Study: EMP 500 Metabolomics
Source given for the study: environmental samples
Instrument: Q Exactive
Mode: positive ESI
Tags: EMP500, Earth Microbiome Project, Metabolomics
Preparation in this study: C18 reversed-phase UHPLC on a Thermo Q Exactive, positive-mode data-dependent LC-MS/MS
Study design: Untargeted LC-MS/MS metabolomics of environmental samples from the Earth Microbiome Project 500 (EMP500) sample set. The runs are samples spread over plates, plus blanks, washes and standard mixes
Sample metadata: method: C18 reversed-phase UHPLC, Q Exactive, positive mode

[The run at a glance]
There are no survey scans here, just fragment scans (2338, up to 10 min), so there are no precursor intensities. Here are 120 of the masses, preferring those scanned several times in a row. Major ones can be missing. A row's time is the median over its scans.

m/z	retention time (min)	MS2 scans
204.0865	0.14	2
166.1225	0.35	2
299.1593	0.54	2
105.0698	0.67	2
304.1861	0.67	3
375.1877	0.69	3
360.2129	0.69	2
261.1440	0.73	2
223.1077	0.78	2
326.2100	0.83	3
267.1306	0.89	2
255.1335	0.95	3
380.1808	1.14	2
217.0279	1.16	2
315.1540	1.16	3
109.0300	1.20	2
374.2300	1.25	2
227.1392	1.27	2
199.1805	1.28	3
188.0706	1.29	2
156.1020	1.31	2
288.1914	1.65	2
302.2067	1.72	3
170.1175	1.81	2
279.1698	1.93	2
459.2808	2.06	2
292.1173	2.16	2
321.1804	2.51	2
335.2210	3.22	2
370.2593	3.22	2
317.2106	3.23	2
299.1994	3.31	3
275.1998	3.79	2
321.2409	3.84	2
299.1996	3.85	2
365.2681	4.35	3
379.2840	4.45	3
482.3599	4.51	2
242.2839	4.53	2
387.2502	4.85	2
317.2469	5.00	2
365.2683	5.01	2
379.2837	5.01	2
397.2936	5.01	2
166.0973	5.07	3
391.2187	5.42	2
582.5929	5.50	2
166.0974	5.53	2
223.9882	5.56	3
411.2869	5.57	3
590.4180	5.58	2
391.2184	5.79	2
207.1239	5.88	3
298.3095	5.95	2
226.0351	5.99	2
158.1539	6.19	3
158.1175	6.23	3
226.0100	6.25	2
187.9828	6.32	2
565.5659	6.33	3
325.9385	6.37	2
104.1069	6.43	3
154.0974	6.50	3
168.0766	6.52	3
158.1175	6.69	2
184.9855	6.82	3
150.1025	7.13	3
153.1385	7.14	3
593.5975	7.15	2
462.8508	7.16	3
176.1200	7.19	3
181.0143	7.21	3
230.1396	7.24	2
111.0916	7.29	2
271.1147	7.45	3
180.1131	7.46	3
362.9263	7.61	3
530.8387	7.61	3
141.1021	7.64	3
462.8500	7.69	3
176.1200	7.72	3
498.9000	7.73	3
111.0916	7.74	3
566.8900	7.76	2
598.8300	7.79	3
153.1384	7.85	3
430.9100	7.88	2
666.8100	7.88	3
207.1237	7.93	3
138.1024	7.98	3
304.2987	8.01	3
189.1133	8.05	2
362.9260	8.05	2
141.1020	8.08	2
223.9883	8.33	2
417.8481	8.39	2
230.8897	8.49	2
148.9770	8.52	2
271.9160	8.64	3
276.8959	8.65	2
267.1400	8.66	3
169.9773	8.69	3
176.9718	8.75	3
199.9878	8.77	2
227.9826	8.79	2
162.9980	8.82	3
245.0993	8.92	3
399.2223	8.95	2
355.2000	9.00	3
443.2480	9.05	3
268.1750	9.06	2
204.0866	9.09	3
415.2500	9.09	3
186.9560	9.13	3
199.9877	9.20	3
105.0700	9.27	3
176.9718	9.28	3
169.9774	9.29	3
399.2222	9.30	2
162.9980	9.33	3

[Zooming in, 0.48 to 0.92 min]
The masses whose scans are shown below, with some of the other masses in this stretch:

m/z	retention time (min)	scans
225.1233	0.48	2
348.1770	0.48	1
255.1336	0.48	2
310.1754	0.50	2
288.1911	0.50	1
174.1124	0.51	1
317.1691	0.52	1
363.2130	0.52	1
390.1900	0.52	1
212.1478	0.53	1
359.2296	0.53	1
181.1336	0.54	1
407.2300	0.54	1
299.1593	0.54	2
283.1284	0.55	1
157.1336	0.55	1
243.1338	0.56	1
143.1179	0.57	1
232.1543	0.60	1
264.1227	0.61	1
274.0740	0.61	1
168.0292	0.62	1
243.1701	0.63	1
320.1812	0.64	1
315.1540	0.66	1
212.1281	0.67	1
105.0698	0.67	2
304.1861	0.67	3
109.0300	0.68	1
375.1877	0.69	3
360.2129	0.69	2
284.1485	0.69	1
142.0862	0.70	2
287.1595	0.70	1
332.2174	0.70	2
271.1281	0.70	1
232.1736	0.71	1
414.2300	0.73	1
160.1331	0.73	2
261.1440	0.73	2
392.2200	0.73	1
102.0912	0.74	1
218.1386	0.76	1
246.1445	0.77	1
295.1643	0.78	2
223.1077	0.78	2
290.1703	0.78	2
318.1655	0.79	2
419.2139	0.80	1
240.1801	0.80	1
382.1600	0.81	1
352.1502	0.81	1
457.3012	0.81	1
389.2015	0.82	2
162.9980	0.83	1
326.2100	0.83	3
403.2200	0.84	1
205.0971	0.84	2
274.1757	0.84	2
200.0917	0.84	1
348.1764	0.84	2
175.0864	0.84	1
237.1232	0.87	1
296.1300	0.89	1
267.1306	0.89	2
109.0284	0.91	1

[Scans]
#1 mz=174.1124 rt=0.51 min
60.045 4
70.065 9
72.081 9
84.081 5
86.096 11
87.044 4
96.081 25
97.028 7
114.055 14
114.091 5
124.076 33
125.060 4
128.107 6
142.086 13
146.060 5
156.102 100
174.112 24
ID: Ion C8H16NO3+, likely [M+H]+ of C8H15NO3; structure open.
Peak assignments:
  60.045 = C2H6NO+ loss of C6H10O2
  70.065 = C4H8N+ loss of C4H8O3
  72.081 = C4H10N+ loss of C4H6O3
  84.081 = C5H10N+ loss of C3H6O3
  86.096 = C5H12N+ loss of C3H4O3
  87.044 = C4H7O2+ loss of C4H9NO
  96.081 = C6H10N+ loss of C2H6O3
  97.028 = C5H5O2+
  114.055 = C5H8NO2+ loss of C3H8O
  114.091 = C6H12NO+ loss of C2H4O2
  124.076 = C7H10NO+
  125.060 = C7H9O2+
  128.107 = C7H14NO+ loss of CH2O2
  142.086 = C7H12NO2+ loss of CH4O
  156.102 = C8H14NO2+ loss of H2O
  174.112 = C8H16NO3+ precursor

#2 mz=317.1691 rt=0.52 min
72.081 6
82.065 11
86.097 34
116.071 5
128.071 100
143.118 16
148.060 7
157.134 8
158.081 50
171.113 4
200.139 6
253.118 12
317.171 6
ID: By mass alone: 158.081 C7H12NO3+, 157.134 C8H17N2O+, 143.118 C7H15N2O+, 128.071 C6H10NO2+, 116.071 C5H10NO2+, 86.097 C5H12N+, 82.065 C5H8N+, 72.081 C4H10N+. Tentative formulas, best first: C14H25N2O6+, score 0.18.

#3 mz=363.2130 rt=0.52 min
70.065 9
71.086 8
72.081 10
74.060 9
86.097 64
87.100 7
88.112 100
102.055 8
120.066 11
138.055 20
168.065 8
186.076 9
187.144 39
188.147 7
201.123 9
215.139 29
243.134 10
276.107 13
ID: By mass alone: 138.055 C7H8NO2+, 120.066 C4H10NO3+, 102.055 C4H8NO2+, 88.112 C5H14N+, 86.097 C5H12N+, 74.060 C3H8NO+, 72.081 C4H10N+, 71.086 C5H11+, 70.065 C4H8N+. Tentative formulas, best first: C16H31N2O7+, score 0.14.

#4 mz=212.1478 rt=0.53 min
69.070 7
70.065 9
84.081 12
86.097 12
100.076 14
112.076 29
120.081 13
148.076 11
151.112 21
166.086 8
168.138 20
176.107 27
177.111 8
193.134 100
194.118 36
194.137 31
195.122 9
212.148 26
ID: Ion C11H19N2O2+, likely [M+H]+ of C11H18N2O2; structure open. The selected precursor is its M+1 isotope peak.

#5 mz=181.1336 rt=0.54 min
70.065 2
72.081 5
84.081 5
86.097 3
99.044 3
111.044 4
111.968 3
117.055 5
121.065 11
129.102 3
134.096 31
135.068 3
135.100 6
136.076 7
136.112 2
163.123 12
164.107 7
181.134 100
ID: Ion C10H17N2O+, likely [M+H]+ of C10H16N2O; structure open.
Peak assignments:
  70.065 = C4H8N+ loss of C6H9NO
  72.081 = C4H10N+ loss of C6H7NO
  84.081 = C5H10N+ loss of C5H7NO
  86.097 = C5H12N+ loss of C5H5NO
  121.065 = C8H9O+ loss of C2H8N2
  129.102 = C6H13N2O+ loss of C4H4
  134.096 = C9H12N+ loss of CH5NO
  136.076 = C8H10NO+ loss of C2H7N
  136.112 = C9H14N+ loss of CH3NO
  163.123 = C10H15N2+ loss of H2O
  164.107 = C10H14NO+ loss of NH3
  181.134 = C10H17N2O+ precursor

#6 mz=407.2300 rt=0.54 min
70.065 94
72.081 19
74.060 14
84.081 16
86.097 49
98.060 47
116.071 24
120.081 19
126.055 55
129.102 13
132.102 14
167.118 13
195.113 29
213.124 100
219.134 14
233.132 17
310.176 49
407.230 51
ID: Ion C20H31N4O5+, likely [M+H]+ of C20H30N4O5; structure open.
Ranked candidates for C20H30N4O5 [M+H]+:
  O=C(O)C1CCCN1C(=O)C1CCCN1C(=O)C1CCCN1C(=O)C1CCCN1 (in silico), p=22%
  other, p=78%
Peak assignments:
  70.065 = C4H8N+
  72.081 = C4H10N+
  74.060 = C3H8NO+
  84.081 = C5H10N+
  86.097 = C5H12N+
  98.060 = C5H8NO+
  116.071 = C5H10NO2+
  120.081 = C8H10N+
  126.055 = C6H8NO2+
  129.102 = C6H13N2O+
  132.102 = C6H14NO2+
  167.118 = C9H15N2O+
  195.113 = C10H15N2O2+
  213.124 = C10H17N2O3+ loss of C10H14N2O2
  219.134 = C9H19N2O4+ loss of C11H12N2O
  233.132 = C18H17+
  310.176 = C15H24N3O4+ loss of C5H7NO
  407.230 = C20H31N4O5+ precursor

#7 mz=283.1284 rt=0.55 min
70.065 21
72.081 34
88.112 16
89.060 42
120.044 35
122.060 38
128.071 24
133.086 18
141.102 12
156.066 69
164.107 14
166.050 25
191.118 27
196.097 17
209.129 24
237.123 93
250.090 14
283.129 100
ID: Ion C13H19N2O5+, likely [M+H]+ of C13H18N2O5; structure open. Likely class: Carboxylic acids and derivatives.
Peak assignments:
  70.065 = C4H8N+
  72.081 = C4H10N+
  88.112 = C5H14N+ loss of C8H5NO5
  89.060 = C4H9O2+ loss of C9H10N2O3
  120.044 = C7H6NO+ loss of C6H13NO4
  122.060 = C7H8NO+ loss of C6H11NO4
  128.071 = C6H10NO2+ loss of C7H9NO3
  133.086 = C6H13O3+ loss of C7H6N2O2
  141.102 = C7H13N2O+ loss of C6H6O4
  156.066 = C7H10NO3+ loss of C6H9NO2
  164.107 = C10H14NO+ loss of C3H5NO4
  166.050 = C8H8NO3+ loss of C5H11NO2
  191.118 = C11H15N2O+ loss of C2H4O4
  196.097 = C10H14NO3+ loss of C3H5NO2
  209.129 = C11H17N2O2+ loss of C2H2O3
  237.123 = C12H17N2O3+ loss of CH2O2
  283.129 = C13H19N2O5+ precursor

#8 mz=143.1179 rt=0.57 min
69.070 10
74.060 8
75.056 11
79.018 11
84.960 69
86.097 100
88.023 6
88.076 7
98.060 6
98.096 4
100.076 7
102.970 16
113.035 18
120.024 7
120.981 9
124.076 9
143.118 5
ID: Ion formula probably C7H15N2O+.
Peak assignments:
  69.070 = C5H9+ loss of C2H6N2O
  74.060 = C3H8NO+ loss of C4H7N
  75.056 = C2H7N2O+ loss of C5H8
  86.097 = C5H12N+ loss of C2H3NO
  88.076 = C4H10NO+ loss of C3H5N
  98.060 = C5H8NO+ loss of C2H7N
  98.096 = C6H12N+ loss of CH3NO
  100.076 = C5H10NO+ loss of C2H5N
  143.118 = C7H15N2O+ precursor

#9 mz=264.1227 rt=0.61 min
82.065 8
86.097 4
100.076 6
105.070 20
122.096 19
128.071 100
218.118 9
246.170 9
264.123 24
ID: Ion C14H18NO4+, likely [M+H]+ of C14H17NO4; structure open. Likely class: Carboxylic acids and derivatives.
Ranked candidates for C14H17NO4 [M+H]+:
  O=C(CCN1CCCC1C(=O)O)c1ccccc1O, p=31%
  O=C(O)C(CN1CCCC1C(=O)O)c1ccccc1 (in silico), p=3%
  other, p=66%
Peak assignments:
  82.065 = C5H8N+ loss of C9H10O4
  86.097 = C5H12N+ loss of C9H6O4
  100.076 = C5H10NO+ loss of C9H8O3
  105.070 = C8H9+ loss of C6H9NO4
  122.096 = C8H12N+ loss of C6H6O4
  128.071 = C6H10NO2+ loss of C8H8O2
  218.118 = C13H16NO2+ loss of CH2O2
  264.123 = C14H18NO4+ precursor

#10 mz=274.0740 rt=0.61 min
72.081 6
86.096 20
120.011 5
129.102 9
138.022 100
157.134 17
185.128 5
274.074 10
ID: By mass alone: 86.096 C5H12N+, 72.081 C4H10N+. Tentative formulas, best first: C11H16NO5S+, score 0.16.

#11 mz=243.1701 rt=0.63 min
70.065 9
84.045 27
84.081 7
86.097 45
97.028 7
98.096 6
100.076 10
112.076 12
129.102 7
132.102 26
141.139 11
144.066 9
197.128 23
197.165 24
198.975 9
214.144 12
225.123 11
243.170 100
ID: Ion C12H23N2O3+, likely [M+H]+ of C12H22N2O3; structure open. Likely class: Carboxylic acids and derivatives.
Peak assignments:
  70.065 = C4H8N+ loss of C8H15NO3
  84.045 = C4H6NO+ loss of C8H17NO2
  84.081 = C5H10N+ loss of C7H13NO3
  86.097 = C5H12N+ loss of C7H11NO3
  97.028 = C5H5O2+ loss of C7H18N2O
  98.096 = C6H12N+ loss of C6H11NO3
  100.076 = C5H10NO+ loss of C7H13NO2
  112.076 = C6H10NO+ loss of C6H13NO2
  129.102 = C6H13N2O+ loss of C6H10O2
  132.102 = C6H14NO2+ loss of C6H9NO
  141.139 = C8H17N2+ loss of C4H6O3
  144.066 = C6H10NO3+ loss of C6H13N
  197.128 = C10H17N2O2+ loss of C2H6O
  197.165 = C11H21N2O+ loss of CH2O2
  214.144 = C11H20NO3+ loss of CH3N
  243.170 = C12H23N2O3+ precursor

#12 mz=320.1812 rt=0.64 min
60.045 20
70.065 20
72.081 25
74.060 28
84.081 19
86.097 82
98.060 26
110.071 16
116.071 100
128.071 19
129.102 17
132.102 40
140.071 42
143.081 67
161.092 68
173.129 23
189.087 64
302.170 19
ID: Ion C13H26N3O6+, likely [M+H]+ of C13H25N3O6; structure open. Likely class: Carboxylic acids and derivatives.
Ranked candidates for C13H25N3O6 [M+H]+:
  Ser-Thr-Ile, CCC(C)C(NC(=O)C(NC(=O)C(N)CO)C(C)O)C(=O)O, p=11%
  Ser-Thr-Leu, CC(C)CC(NC(=O)C(NC(=O)C(N)CO)C(C)O)C(=O)O, p=9%
  other, p=80%
Peak assignments:
  60.045 = C2H6NO+
  70.065 = C4H8N+
  72.081 = C4H10N+
  74.060 = C3H8NO+
  84.081 = C5H10N+
  86.097 = C5H12N+
  98.060 = C5H8NO+
  110.071 = C5H8N3+
  116.071 = C5H10NO2+
  128.071 = C6H10NO2+ loss of C7H16N2O4
  129.102 = C6H13N2O+ loss of C7H13NO5
  132.102 = C6H14NO2+ loss of C7H12N2O4
  140.071 = C7H10NO2+ loss of C6H16N2O4
  143.081 = C6H11N2O2+ loss of C7H15NO4
  161.092 = C6H13N2O3+ loss of C7H13NO3
  173.129 = C8H17N2O2+ loss of C5H9NO4
  189.087 = C7H13N2O4+ loss of C6H13NO2
  302.170 = C13H24N3O5+ loss of H2O

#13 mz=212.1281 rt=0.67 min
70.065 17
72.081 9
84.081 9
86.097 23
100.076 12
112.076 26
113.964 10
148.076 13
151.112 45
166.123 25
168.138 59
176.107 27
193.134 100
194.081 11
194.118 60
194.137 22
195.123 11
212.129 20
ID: Ion C11H18NO3+, likely [M+H]+ of C11H17NO3; structure open.
Peak assignments:
  70.065 = C4H8N+ loss of C7H10O3
  72.081 = C4H10N+ loss of C7H8O3
  84.081 = C5H10N+ loss of C6H8O3
  86.097 = C5H12N+ loss of C6H6O3
  100.076 = C5H10NO+ loss of C6H8O2
  112.076 = C6H10NO+ loss of C5H8O2
  148.076 = C9H10NO+
  151.112 = C10H15O+ loss of CH3NO2
  166.123 = C10H16NO+ loss of CH2O2
  168.138 = C10H18NO+ loss of CO2
  176.107 = C11H14NO+ loss of 2 H2O
  194.118 = C11H16NO2+ loss of H2O
  212.129 = C11H18NO3+ precursor

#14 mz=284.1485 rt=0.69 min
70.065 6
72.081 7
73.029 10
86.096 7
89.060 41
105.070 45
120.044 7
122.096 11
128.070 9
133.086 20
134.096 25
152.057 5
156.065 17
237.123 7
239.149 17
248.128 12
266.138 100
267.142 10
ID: Ion C14H22NO5+, likely [M+H]+ of C14H21NO5; structure open.
Peak assignments:
  70.065 = C4H8N+
  72.081 = C4H10N+
  73.029 = C3H5O2+
  86.096 = C5H12N+ loss of C9H10O5
  89.060 = C4H9O2+ loss of C10H13NO3
  105.070 = C8H9+ loss of C6H13NO5
  120.044 = C7H6NO+ loss of C7H16O4
  122.096 = C8H12N+ loss of C6H10O5
  128.070 = C6H10NO2+ loss of C8H12O3
  133.086 = C6H13O3+ loss of C8H9NO2
  134.096 = C9H12N+ loss of C5H10O5
  156.065 = C7H10NO3+ loss of C7H12O2
  248.128 = C14H18NO3+ loss of 2 H2O
  266.138 = C14H20NO4+ loss of H2O

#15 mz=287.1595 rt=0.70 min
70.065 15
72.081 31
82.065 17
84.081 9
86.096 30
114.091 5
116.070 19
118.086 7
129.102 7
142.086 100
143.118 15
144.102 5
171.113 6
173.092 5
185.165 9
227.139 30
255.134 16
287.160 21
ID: Ion formula probably C13H23N2O5+. Likely class: Carboxylic acids and derivatives.
Peak assignments:
  70.065 = C4H8N+
  72.081 = C4H10N+
  82.065 = C5H8N+
  84.081 = C5H10N+
  86.096 = C5H12N+
  114.091 = C6H12NO+ loss of C7H11NO4
  116.070 = C5H10NO2+ loss of C8H13NO3
  118.086 = C5H12NO2+ loss of C8H11NO3
  129.102 = C6H13N2O+ loss of C7H10O4
  142.086 = C7H12NO2+ loss of C6H11NO3
  143.118 = C7H15N2O+ loss of C6H8O4
  144.102 = C7H14NO2+ loss of C6H9NO3
  171.113 = C8H15N2O2+ loss of C5H8O3
  173.092 = C7H13N2O3+ loss of C6H10O2
  185.165 = C10H21N2O+ loss of C3H2O4
  227.139 = C11H19N2O3+ loss of C2H4O2
  255.134 = C12H19N2O4+ loss of CH4O
  287.160 = C13H23N2O5+ precursor

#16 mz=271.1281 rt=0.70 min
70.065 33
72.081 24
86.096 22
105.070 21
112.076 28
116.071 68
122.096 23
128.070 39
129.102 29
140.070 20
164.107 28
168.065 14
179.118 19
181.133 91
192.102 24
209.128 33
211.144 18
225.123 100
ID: Ion formula C12H19N2O5+; adduct and structure open.
Peak assignments:
  70.065 = C4H8N+
  72.081 = C4H10N+ loss of C8H9NO5
  86.096 = C5H12N+ loss of C7H7NO5
  105.070 = C8H9+ loss of C4H10N2O5
  112.076 = C6H10NO+ loss of C6H9NO4
  116.071 = C5H10NO2+ loss of C7H9NO3
  122.096 = C8H12N+ loss of C4H7NO5
  128.070 = C6H10NO2+ loss of C6H9NO3
  129.102 = C6H13N2O+ loss of C6H6O4
  140.070 = C7H10NO2+ loss of C5H9NO3
  164.107 = C10H14NO+ loss of C2H5NO4
  168.065 = C8H10NO3+ loss of C4H9NO2
  179.118 = C10H15N2O+ loss of C2H4O4
  181.133 = C10H17N2O+ loss of C2H2O4
  192.102 = C11H14NO2+ loss of CH5NO3
  209.128 = C11H17N2O2+ loss of CH2O3
  225.123 = C11H17N2O3+ loss of CH2O2

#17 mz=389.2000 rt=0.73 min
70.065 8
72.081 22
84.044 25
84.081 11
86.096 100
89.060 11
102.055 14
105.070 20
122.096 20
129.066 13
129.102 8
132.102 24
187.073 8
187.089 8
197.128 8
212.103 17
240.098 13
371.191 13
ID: Ion C16H29N4O7+, likely [M+H]+ of C16H28N4O7; structure open.
Ranked candidates for C16H28N4O7 [M+H]+:
  Gln-Glu-Ile, CCC(C)C(NC(=O)C(CCC(=O)O)NC(=O)C(N)CCC(N)=O)C(=O)O, p=6%
  Glu-Gln-Ile, CCC(C)C(NC(=O)C(CCC(N)=O)NC(=O)C(N)CCC(=O)O)C(=O)O, p=4%
  other, p=90%
Peak assignments:
  70.065 = C4H8N+
  72.081 = C4H10N+
  84.044 = C4H6NO+
  84.081 = C5H10N+
  86.096 = C5H12N+
  89.060 = C4H9O2+
  102.055 = C4H8NO2+
  105.070 = C8H9+
  122.096 = C8H12N+
  129.066 = C5H9N2O2+
  129.102 = C6H13N2O+
  132.102 = C6H14NO2+
  197.128 = C10H17N2O2+ loss of C6H12N2O5
  212.103 = C9H14N3O3+ loss of C7H15NO4
  240.098 = C10H14N3O4+ loss of C6H15NO3
  371.191 = C16H27N4O6+ loss of H2O

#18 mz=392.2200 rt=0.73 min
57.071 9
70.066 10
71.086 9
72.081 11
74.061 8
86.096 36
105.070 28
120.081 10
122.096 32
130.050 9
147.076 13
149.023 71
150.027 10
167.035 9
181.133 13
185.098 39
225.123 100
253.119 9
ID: By mass alone: 147.076 C5H11N2O3+, 130.050 C5H8NO3+, 122.096 C8H12N+, 120.081 C8H10N+, 105.070 C8H9+, 86.096 C5H12N+, 74.061 C3H8NO+, 72.081 C4H10N+, 71.086 C5H11+, 70.066 C4H8N+, 57.071 C4H9+.

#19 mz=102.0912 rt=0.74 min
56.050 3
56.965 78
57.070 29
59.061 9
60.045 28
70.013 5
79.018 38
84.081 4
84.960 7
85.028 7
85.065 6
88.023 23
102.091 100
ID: Ion formula C5H12NO+; adduct and structure open.

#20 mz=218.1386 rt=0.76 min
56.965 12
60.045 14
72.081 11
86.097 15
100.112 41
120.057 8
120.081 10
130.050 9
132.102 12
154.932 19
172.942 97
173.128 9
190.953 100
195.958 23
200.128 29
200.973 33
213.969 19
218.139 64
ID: Ion formula probably C10H20NO4+. Some main peaks are unassigned, so the spectrum may be mixed.

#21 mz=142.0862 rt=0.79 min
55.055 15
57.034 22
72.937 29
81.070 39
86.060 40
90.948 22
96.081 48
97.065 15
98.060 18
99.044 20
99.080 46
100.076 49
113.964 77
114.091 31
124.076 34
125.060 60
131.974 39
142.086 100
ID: Ion formula C7H12NO2+; adduct and structure open.
Peak assignments:
  55.055 = C4H7+ loss of C3H5NO2
  57.034 = C3H5O+ loss of C4H7NO
  81.070 = C6H9+ loss of CH3NO2
  86.060 = C4H8NO+ loss of C3H4O
  96.081 = C6H10N+ loss of CH2O2
  97.065 = C6H9O+ loss of CH3NO
  98.060 = C5H8NO+ loss of C2H4O
  99.044 = C5H7O2+ loss of C2H5N
  99.080 = C6H11O+ loss of HNCO
  100.076 = C5H10NO+ loss of C2H2O
  114.091 = C6H12NO+ loss of CO
  124.076 = C7H10NO+ loss of H2O
  125.060 = C7H9O2+ loss of NH3
  142.086 = C7H12NO2+ precursor

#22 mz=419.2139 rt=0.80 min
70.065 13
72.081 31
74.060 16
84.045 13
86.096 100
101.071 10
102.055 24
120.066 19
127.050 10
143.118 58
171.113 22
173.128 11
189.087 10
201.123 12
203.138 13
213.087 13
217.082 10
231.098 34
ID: Ion C17H31N4O8+, likely [M+H]+ of C17H30N4O8; structure open.
Peak assignments:
  70.065 = C4H8N+
  72.081 = C4H10N+
  74.060 = C3H8NO+
  84.045 = C4H6NO+
  86.096 = C5H12N+
  101.071 = C4H9N2O+
  102.055 = C4H8NO2+
  120.066 = C4H10NO3+
  127.050 = C5H7N2O2+
  143.118 = C7H15N2O+
  171.113 = C8H15N2O2+
  173.128 = C8H17N2O2+
  189.087 = C7H13N2O4+
  201.123 = C9H17N2O3+
  203.138 = C9H19N2O3+
  213.087 = C9H13N2O4+
  217.082 = C8H13N2O5+
  231.098 = C9H15N2O5+ loss of C8H16N2O3

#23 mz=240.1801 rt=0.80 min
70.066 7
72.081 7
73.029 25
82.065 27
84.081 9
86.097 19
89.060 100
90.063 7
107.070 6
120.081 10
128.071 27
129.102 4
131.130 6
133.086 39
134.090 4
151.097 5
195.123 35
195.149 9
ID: Ion formula C10H26NO5+; adduct and structure open. Likely class: Organooxygen compounds.
Peak assignments:
  73.029 = C3H5O2+
  89.060 = C4H9O2+
  107.070 = C4H11O3+ loss of C6H15NO2
  151.097 = C6H15O4+ loss of C4H11NO
  195.123 = C8H19O5+ loss of C2H7N

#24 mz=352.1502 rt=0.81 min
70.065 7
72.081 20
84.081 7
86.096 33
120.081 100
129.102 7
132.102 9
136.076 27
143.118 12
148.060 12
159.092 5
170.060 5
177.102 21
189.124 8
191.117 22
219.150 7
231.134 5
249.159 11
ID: Ion C16H22N3O6+, likely [M+H]+ of C16H21N3O6; structure open.
Ranked candidates for C16H21N3O6 [M+H]+:
  Gly-Phe-Glu, NCC(=O)NC(Cc1ccccc1)C(=O)NC(CCC(=O)O)C(=O)O, p=6%
  Phe-Gly-Glu, NC(Cc1ccccc1)C(=O)NCC(=O)NC(CCC(=O)O)C(=O)O, p=5%
  other, p=89%
Peak assignments:
  70.065 = C4H8N+
  72.081 = C4H10N+
  84.081 = C5H10N+
  86.096 = C5H12N+
  120.081 = C8H10N+
  129.102 = C6H13N2O+
  132.102 = C6H14NO2+
  136.076 = C8H10NO+
  143.118 = C7H15N2O+
  148.060 = C5H10NO4+
  159.092 = C10H11N2+ loss of C6H11NO6
  170.060 = C11H8NO+ loss of C5H14N2O5
  177.102 = C10H13N2O+ loss of C6H9NO5
  189.124 = C8H17N2O3+ loss of C8H5NO3
  191.117 = C11H15N2O+ loss of C5H7NO5
  219.150 = C13H19N2O+ loss of C3H3NO5
  231.134 = C10H19N2O4+ loss of C6H3NO2
  249.159 = C14H21N2O2+ loss of C2HNO4

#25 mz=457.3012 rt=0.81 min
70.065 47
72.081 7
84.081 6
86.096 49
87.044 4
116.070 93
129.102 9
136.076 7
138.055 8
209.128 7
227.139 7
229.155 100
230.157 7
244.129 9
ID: Ion formula C22H41N4O6+; adduct and structure open. Likely class: Carboxylic acids and derivatives.
Peak assignments:
  70.065 = C4H8N+
  72.081 = C4H10N+
  84.081 = C5H10N+
  86.096 = C5H12N+
  87.044 = C4H7O2+
  116.070 = C5H10NO2+
  129.102 = C6H13N2O+
  136.076 = C8H10NO+
  138.055 = C7H8NO2+
  209.128 = C11H17N2O2+
  227.139 = C11H19N2O3+
  229.155 = C11H21N2O3+
  244.129 = C10H18N3O4+

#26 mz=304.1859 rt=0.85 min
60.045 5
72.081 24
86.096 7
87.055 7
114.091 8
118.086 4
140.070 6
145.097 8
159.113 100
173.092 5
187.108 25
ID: Tentatively Ser-Val-Val, CC(C)C(NC(=O)C(NC(=O)C(N)CO)C(C)C)C(=O)O or a related isomer (C13H25N3O5, [M+H]+).
Peak assignments:
  60.045 = C2H6NO+
  72.081 = C4H10N+
  86.096 = C5H12N+
  87.055 = C3H7N2O+
  114.091 = C6H12NO+ loss of C7H14N2O4
  118.086 = C5H12NO2+ loss of C8H14N2O3
  140.070 = C7H10NO2+ loss of C6H16N2O3
  145.097 = C6H13N2O2+ loss of C7H13NO3
  159.113 = C7H15N2O2+ loss of C6H11NO3
  173.092 = C7H13N2O3+ loss of C6H13NO2
  187.108 = C8H15N2O3+ loss of C5H11NO2

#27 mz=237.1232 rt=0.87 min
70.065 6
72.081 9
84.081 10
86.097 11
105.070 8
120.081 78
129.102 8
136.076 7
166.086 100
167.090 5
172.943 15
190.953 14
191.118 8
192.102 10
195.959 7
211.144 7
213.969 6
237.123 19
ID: Ion formula C12H17N2O3+; adduct and structure open. Likely class: Carboxylic acids and derivatives.
Peak assignments:
  70.065 = C4H8N+ loss of C8H9NO3
  72.081 = C4H10N+ loss of C8H7NO3
  84.081 = C5H10N+ loss of C7H7NO3
  86.097 = C5H12N+ loss of C7H5NO3
  105.070 = C8H9+ loss of C4H8N2O3
  120.081 = C8H10N+ loss of C4H7NO3
  129.102 = C6H13N2O+ loss of C6H4O2
  136.076 = C8H10NO+ loss of C4H7NO2
  166.086 = C9H12NO2+ loss of C3H5NO
  191.118 = C11H15N2O+ loss of CH2O2
  192.102 = C11H14NO2+ loss of CH3NO
  237.123 = C12H17N2O3+ precursor

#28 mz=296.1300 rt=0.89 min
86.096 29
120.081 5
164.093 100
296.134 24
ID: By mass alone: 164.093 C7H10N5+, 120.081 C8H10N+, 86.096 C5H12N+.

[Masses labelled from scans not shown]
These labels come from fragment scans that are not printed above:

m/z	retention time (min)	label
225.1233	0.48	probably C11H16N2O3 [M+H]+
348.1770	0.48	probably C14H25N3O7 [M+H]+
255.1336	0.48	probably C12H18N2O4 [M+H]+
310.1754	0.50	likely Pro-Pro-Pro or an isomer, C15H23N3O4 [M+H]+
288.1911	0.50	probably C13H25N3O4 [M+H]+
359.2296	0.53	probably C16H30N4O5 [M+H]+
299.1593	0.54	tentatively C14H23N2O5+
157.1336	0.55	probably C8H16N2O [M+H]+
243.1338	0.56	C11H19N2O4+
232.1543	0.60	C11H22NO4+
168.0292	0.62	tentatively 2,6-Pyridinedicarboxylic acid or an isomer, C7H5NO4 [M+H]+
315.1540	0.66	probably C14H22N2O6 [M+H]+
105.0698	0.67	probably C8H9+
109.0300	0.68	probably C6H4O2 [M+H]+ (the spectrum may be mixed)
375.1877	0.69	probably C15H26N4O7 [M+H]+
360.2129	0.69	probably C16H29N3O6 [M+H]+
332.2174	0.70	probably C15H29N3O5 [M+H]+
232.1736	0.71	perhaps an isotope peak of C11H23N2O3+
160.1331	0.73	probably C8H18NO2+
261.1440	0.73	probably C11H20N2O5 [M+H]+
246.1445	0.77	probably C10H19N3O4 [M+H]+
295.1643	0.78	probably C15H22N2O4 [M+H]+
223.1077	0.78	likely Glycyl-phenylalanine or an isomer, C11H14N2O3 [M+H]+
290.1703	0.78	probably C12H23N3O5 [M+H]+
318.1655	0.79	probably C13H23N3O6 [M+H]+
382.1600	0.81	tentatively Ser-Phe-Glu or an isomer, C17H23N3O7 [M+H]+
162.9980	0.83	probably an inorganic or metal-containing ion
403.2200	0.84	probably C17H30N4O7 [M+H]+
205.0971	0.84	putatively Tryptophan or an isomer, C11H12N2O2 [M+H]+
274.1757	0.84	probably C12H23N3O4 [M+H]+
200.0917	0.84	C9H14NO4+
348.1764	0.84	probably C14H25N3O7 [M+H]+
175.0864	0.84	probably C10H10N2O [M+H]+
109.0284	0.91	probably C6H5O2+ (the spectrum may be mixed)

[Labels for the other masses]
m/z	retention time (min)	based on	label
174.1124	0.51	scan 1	probably C8H15NO3 [M+H]+
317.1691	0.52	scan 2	unassigned
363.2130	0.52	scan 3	unassigned
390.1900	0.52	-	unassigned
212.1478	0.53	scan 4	perhaps an isotope peak of C11H19N2O2+
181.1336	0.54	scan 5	probably C10H16N2O [M+H]+
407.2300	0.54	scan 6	probably C20H30N4O5 [M+H]+
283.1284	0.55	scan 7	probably C13H18N2O5 [M+H]+
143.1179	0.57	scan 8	tentatively C7H15N2O+
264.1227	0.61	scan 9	probably C14H17NO4 [M+H]+
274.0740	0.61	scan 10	unassigned
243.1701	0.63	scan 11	probably C12H22N2O3 [M+H]+
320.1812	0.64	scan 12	probably C13H25N3O6 [M+H]+
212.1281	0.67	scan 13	probably C11H17NO3 [M+H]+
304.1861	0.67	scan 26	tentatively Ser-Val-Val or an isomer, C13H25N3O5 [M+H]+
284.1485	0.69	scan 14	probably C14H21NO5 [M+H]+
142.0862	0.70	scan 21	C7H12NO2+
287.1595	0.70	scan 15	tentatively C13H23N2O5+
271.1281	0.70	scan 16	C12H19N2O5+
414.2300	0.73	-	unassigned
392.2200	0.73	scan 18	unassigned
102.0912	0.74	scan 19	probably C5H12NO+
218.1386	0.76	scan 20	tentatively C10H20NO4+ (the spectrum may be mixed)
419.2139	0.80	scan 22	probably C17H30N4O8 [M+H]+
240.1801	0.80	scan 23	C10H26NO5+
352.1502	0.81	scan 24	probably C16H21N3O6 [M+H]+
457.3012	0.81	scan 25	C22H41N4O6+
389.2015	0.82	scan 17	probably C16H28N4O7 [M+H]+
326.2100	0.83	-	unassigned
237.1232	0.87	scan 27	C12H17N2O3+
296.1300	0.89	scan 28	unassigned
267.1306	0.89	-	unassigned